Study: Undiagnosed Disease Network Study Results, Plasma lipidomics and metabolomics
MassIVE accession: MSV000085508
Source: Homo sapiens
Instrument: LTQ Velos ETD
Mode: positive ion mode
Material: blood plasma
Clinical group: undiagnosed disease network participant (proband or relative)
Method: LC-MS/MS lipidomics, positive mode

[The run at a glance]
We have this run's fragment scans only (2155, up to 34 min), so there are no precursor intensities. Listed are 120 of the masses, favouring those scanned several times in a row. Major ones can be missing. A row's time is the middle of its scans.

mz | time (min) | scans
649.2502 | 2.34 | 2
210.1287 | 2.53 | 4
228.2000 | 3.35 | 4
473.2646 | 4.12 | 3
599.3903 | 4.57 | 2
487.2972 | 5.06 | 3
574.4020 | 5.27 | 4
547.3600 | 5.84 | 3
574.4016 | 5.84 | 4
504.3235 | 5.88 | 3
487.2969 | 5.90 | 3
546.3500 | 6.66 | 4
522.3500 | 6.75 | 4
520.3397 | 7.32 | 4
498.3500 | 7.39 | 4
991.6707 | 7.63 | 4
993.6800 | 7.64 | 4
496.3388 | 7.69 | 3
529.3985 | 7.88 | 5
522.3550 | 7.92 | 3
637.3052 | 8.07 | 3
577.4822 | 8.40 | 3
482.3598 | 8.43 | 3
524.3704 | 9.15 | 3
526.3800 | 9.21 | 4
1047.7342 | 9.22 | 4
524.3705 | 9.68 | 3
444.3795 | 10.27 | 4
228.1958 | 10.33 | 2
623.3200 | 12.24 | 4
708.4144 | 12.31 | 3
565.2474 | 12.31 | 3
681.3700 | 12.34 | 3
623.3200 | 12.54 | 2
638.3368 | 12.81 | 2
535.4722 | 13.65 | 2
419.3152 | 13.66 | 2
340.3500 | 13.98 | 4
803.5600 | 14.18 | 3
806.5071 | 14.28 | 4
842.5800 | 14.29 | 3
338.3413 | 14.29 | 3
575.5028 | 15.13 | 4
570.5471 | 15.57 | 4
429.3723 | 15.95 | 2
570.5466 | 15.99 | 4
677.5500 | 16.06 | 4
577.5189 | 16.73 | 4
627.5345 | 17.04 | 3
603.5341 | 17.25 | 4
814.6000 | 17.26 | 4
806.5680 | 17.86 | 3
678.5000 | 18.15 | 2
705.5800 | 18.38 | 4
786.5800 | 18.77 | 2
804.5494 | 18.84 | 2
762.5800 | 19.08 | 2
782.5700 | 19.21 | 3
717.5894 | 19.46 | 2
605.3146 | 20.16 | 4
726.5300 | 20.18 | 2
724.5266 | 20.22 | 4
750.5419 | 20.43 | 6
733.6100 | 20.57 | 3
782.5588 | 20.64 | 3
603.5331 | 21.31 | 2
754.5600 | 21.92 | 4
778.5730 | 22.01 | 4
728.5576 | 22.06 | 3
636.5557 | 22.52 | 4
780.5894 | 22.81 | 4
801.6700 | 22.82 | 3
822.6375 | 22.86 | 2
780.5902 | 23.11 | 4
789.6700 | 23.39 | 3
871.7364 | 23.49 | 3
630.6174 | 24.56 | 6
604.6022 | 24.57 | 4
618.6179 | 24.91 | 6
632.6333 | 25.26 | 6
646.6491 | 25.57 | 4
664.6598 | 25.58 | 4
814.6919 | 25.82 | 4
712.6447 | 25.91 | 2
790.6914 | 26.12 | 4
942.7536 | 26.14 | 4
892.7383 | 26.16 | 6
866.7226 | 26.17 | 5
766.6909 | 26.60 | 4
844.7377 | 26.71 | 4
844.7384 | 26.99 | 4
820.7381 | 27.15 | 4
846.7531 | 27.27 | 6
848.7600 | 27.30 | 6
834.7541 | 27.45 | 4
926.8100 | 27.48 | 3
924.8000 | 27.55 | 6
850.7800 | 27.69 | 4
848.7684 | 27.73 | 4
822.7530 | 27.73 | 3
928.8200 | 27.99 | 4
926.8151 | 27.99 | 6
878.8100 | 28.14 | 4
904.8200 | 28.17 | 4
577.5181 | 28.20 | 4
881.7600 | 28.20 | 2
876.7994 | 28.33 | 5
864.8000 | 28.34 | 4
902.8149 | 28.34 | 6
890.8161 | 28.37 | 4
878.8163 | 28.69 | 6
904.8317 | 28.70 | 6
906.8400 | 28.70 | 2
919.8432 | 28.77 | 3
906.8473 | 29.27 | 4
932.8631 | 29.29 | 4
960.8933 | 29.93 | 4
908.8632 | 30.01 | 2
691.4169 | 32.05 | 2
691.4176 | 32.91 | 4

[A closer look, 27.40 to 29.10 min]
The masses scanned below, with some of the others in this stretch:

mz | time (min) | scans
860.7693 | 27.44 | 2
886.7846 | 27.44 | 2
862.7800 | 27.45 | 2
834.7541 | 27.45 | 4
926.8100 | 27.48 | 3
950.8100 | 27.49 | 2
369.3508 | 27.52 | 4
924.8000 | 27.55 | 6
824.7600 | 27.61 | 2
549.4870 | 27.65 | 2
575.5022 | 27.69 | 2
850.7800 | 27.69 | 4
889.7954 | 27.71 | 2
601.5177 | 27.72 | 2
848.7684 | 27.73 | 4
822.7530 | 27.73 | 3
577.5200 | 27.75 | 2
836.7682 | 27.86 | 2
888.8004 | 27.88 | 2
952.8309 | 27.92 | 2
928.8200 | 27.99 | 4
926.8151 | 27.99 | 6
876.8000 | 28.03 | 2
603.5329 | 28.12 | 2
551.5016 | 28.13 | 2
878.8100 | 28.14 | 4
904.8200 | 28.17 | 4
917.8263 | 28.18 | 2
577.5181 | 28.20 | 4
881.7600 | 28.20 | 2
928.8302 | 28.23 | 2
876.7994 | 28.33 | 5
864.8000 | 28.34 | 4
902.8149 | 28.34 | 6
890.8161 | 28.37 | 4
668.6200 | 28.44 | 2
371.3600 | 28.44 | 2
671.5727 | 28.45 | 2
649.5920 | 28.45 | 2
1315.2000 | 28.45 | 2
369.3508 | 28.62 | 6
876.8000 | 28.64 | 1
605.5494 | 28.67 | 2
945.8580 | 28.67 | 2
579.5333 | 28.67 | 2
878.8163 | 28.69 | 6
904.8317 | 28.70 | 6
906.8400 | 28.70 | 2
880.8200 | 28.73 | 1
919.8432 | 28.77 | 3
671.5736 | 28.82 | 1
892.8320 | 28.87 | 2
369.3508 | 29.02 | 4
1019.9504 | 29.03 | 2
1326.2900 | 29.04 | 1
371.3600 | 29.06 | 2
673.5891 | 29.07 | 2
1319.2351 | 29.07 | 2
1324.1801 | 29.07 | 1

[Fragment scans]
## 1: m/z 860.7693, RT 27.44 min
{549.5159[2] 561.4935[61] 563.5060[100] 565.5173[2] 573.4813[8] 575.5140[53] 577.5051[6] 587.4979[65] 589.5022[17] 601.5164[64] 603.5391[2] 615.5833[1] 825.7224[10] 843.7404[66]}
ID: The ion is C54H102NO6+.

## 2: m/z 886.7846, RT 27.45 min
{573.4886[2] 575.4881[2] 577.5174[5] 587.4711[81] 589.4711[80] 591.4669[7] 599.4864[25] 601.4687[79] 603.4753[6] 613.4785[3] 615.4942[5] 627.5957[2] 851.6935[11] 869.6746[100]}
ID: Best ion formula, uncertain: C56H104NO6+.

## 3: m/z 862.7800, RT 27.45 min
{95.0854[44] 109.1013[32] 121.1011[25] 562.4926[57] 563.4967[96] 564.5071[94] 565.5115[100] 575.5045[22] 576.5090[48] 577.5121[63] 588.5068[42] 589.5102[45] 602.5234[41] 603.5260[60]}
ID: Small ions: 121.1011 C9H13+, 109.1013 C8H13+, 95.0854 C7H11+.

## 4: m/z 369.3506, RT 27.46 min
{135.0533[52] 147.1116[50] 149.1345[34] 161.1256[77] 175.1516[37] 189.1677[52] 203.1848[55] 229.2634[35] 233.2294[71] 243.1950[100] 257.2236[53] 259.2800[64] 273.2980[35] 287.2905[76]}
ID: The ion is C27H45+. This scan alone may not settle the call. Some main peaks are unassigned, so the spectrum may be mixed.

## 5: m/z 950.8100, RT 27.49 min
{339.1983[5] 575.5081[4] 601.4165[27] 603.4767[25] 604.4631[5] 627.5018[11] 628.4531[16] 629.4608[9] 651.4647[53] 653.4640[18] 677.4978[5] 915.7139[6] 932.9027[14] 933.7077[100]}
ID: Best ion formula, uncertain: C61H106NO6+. What was isolated is the M+2 isotope of that ion.

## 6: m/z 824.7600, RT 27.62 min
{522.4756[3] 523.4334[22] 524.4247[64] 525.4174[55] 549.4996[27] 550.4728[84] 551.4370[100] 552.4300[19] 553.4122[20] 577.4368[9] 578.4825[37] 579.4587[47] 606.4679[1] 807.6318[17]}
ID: Best ion formula, uncertain: C51H100NO6+. What was isolated is the M+2 isotope of that ion.

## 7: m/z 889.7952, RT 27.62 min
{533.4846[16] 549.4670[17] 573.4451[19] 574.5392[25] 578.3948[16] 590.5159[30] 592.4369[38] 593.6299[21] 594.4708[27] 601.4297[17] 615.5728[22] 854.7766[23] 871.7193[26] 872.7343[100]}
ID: The ion is C55H105N2O6+. Another ion of the same compound would help confirm this.

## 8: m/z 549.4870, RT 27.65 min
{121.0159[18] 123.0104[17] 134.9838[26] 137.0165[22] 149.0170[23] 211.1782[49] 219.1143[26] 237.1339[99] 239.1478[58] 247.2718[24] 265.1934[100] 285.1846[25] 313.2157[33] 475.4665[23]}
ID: The ion is C35H65O4+. This scan alone may not settle the call. Some main peaks are unassigned, so the spectrum may be mixed.

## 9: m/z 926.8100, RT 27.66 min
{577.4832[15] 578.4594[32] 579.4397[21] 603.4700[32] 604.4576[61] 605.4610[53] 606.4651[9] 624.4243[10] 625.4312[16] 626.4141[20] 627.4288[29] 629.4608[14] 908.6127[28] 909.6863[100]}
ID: Best ion formula, uncertain: C59H106NO6+. What was isolated is the M+2 isotope of that ion.

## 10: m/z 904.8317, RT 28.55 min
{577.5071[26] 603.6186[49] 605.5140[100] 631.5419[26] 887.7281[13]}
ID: Best ion formula, uncertain: C57H110NO6+. This scan alone may not settle the call. (p = 0.79).
Peak formulas, by exact mass:
577.5071: C36H67NO4+•
605.5140: C38H69O5+

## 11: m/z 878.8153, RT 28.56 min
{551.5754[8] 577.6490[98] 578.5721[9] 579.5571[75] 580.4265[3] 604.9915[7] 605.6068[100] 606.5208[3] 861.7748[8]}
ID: Best ion formula, uncertain: C55H108NO6+.

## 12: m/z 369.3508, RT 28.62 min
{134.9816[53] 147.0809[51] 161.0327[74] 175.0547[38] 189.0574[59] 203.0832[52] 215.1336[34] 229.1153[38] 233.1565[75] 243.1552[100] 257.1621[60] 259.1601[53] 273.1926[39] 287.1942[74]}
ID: The ion is C27H45+. This scan alone may not settle the call. Some main peaks are unassigned, so the spectrum may be mixed.

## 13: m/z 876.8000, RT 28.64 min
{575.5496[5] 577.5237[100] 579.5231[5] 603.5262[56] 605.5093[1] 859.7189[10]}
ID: Best ion formula, uncertain: C55H106NO6+. This scan alone may not settle the call.

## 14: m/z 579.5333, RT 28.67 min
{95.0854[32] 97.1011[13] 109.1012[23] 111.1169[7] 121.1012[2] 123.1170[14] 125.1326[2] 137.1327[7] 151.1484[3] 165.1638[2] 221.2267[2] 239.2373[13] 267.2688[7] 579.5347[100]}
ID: Best ion formula, uncertain: C37H71O4+.
Peak formulas, by exact mass:
95.0854: C7H11+
97.1011: C7H13+
109.1012: C8H13+
111.1169: C8H15+
121.1012: C9H13+
123.1170: C9H15+
125.1326: C9H17+
137.1327: C10H17+
151.1484: C11H19+
165.1638: C12H21+
221.2267: C16H29+
239.2373: C16H31O+
267.2688: C18H35O+
579.5347: precursor

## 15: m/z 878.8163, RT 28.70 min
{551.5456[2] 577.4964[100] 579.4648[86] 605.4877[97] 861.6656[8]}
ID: Best ion formula, uncertain: C55H108NO6+. Some main peaks are unassigned, so the spectrum may be mixed.

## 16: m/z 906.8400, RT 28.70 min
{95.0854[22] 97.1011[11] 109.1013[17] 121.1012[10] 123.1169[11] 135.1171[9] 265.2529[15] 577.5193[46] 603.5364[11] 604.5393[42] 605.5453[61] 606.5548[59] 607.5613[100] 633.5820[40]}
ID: The ion is C57H110NO6+. What was isolated is the M+2 isotope of that ion.

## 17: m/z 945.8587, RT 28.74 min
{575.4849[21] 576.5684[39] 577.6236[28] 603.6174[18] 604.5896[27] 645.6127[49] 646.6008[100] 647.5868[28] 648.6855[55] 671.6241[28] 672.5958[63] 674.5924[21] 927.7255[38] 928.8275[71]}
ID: Best ion formula, uncertain: C59H113N2O6+. Another ion of the same compound would help confirm this.

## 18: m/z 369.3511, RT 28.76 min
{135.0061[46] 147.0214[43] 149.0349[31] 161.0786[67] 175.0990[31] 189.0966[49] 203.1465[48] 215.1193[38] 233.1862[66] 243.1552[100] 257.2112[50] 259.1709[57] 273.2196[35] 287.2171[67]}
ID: The ion is C27H45+. This scan alone may not settle the call. Some main peaks are unassigned, so the spectrum may be mixed.

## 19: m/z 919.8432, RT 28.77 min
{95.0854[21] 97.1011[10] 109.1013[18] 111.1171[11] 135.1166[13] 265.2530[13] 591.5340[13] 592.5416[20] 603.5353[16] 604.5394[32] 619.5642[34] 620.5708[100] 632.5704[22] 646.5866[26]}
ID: The ion is C57H111N2O6+. Another ion of the same compound would help confirm this. (p = 0.93).
Peak formulas, by exact mass:
95.0854: C7H11+
97.1011: C7H13+
109.1013: C8H13+
111.1171: C8H15+
135.1166: C10H15+
265.2530: C18H33O+
591.5340: C38H71O4+
603.5353: C39H71O4+

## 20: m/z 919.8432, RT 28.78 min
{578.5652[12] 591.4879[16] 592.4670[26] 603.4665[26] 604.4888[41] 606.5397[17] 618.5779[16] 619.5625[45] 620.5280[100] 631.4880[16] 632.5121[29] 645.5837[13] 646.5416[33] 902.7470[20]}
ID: The ion is C57H111N2O6+. Another ion of the same compound would help confirm this.

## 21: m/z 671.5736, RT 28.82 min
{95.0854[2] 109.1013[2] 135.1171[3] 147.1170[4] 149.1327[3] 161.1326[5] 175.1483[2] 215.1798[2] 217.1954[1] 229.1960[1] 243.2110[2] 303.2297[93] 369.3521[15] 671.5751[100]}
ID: A weak lead: CE 18:2, C45H76O2, [M+Na]+. (p = 0.58).
Peak formulas, by exact mass:
147.1170: C11H15+
161.1326: C12H17+
303.2297: C18H32NaO2+
369.3521: C27H45+
671.5751: precursor

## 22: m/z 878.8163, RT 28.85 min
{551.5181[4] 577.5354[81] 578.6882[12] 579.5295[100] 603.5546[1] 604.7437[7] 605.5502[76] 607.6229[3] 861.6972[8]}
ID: Best ion formula, uncertain: C55H108NO6+. This scan alone may not settle the call.

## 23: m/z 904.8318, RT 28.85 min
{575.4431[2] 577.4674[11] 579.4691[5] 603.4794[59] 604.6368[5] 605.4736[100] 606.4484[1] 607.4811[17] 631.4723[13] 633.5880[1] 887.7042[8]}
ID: Best ion formula, uncertain: C57H110NO6+. Some main peaks are unassigned, so the spectrum may be mixed.

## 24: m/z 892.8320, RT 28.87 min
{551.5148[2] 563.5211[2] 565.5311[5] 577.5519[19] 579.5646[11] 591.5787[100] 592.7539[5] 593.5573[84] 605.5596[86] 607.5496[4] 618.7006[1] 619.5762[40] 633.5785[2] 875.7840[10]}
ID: The ion is C56H110NO6+.

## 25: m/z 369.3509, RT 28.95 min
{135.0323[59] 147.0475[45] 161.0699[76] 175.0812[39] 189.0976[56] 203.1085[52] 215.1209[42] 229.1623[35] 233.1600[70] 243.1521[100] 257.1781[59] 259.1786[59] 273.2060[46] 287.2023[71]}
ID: The ion is C27H45+. This scan alone may not settle the call. Some main peaks are unassigned, so the spectrum may be mixed.

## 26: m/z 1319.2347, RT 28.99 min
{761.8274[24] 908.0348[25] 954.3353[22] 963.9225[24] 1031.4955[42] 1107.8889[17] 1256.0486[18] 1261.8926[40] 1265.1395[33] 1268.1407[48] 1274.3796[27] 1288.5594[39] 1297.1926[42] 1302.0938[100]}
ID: The ion is C90H160NO4+. Another ion of the same compound would help confirm this. Some main peaks are unassigned, so the spectrum may be mixed.

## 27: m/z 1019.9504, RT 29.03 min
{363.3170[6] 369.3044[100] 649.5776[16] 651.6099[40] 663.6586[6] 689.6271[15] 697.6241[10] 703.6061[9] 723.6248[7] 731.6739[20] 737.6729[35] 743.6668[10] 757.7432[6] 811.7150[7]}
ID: Best ion formula, uncertain: C72H123O2+. This scan alone may not settle the call. Some main peaks are unassigned, so the spectrum may be mixed.

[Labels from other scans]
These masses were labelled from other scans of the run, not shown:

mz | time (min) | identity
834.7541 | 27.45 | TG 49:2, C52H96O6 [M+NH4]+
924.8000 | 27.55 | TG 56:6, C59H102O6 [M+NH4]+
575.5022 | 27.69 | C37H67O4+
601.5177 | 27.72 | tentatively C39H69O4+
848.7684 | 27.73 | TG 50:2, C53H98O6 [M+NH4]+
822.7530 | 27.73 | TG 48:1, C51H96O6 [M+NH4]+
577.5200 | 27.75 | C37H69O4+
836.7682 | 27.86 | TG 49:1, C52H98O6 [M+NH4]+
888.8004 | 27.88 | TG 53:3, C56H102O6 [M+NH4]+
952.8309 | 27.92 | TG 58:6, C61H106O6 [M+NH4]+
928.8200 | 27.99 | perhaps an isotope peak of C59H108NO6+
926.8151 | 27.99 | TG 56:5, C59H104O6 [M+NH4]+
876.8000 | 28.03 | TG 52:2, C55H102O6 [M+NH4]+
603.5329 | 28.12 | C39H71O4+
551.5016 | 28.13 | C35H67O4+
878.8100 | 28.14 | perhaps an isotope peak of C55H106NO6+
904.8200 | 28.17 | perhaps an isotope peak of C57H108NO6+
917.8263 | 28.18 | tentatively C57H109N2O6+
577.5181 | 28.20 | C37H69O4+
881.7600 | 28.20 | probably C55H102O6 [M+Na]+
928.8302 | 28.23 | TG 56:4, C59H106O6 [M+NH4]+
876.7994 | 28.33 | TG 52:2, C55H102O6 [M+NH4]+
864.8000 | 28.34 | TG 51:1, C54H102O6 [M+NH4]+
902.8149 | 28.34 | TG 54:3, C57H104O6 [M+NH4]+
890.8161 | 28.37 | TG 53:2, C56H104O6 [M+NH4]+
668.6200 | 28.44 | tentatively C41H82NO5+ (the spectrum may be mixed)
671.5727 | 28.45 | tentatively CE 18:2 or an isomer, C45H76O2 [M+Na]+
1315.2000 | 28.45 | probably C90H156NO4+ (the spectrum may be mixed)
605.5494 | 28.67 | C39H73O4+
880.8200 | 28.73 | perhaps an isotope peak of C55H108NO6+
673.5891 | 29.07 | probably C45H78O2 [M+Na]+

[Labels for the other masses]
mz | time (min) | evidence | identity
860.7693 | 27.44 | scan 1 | probably C54H102NO6+
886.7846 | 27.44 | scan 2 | tentatively C56H104NO6+
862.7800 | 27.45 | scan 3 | not assigned
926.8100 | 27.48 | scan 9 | perhaps an isotope peak of C59H106NO6+
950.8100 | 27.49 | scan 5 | perhaps an isotope peak of C61H106NO6+
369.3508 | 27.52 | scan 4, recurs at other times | probably C27H45+ (the spectrum may be mixed) (perhaps background, or a peak's tail)
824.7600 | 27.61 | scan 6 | perhaps an isotope peak of C51H100NO6+
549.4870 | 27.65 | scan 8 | probably C35H65O4+ (the spectrum may be mixed)
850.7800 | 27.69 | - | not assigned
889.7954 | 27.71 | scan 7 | probably C55H105N2O6+
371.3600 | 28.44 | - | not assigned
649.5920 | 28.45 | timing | probably [M+H]+ of the molecule that gives 671.5727 (tentatively CE 18:2 or an isomer)
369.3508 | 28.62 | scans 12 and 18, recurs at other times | probably C27H45+ (the spectrum may be mixed) (perhaps background, or a peak's tail)
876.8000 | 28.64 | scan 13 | tentatively C55H106NO6+
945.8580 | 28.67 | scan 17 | tentatively C59H113N2O6+
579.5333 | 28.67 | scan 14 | tentatively C37H71O4+
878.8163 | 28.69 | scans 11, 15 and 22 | tentatively C55H108NO6+
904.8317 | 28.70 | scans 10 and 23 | tentatively C57H110NO6+
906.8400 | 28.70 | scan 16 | perhaps an isotope peak of C57H110NO6+
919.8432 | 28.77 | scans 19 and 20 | probably C57H111N2O6+
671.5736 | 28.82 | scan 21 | tentatively CE 18:2, C45H76O2 [M+Na]+
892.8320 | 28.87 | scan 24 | probably C56H110NO6+
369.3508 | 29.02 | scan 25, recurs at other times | probably C27H45+ (the spectrum may be mixed) (perhaps background, or a peak's tail)
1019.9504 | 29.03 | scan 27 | tentatively C72H123O2+ (the spectrum may be mixed)
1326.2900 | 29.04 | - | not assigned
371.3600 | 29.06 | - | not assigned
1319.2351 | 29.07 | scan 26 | probably C90H160NO4+ (the spectrum may be mixed)
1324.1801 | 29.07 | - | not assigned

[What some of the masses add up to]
- At 28.45 min, 2 masses probably come from one molecule, tentatively CE 18:2 or an isomer (C45H76O2): 671.5727 [M+Na]+ and 649.5920 [M+H]+.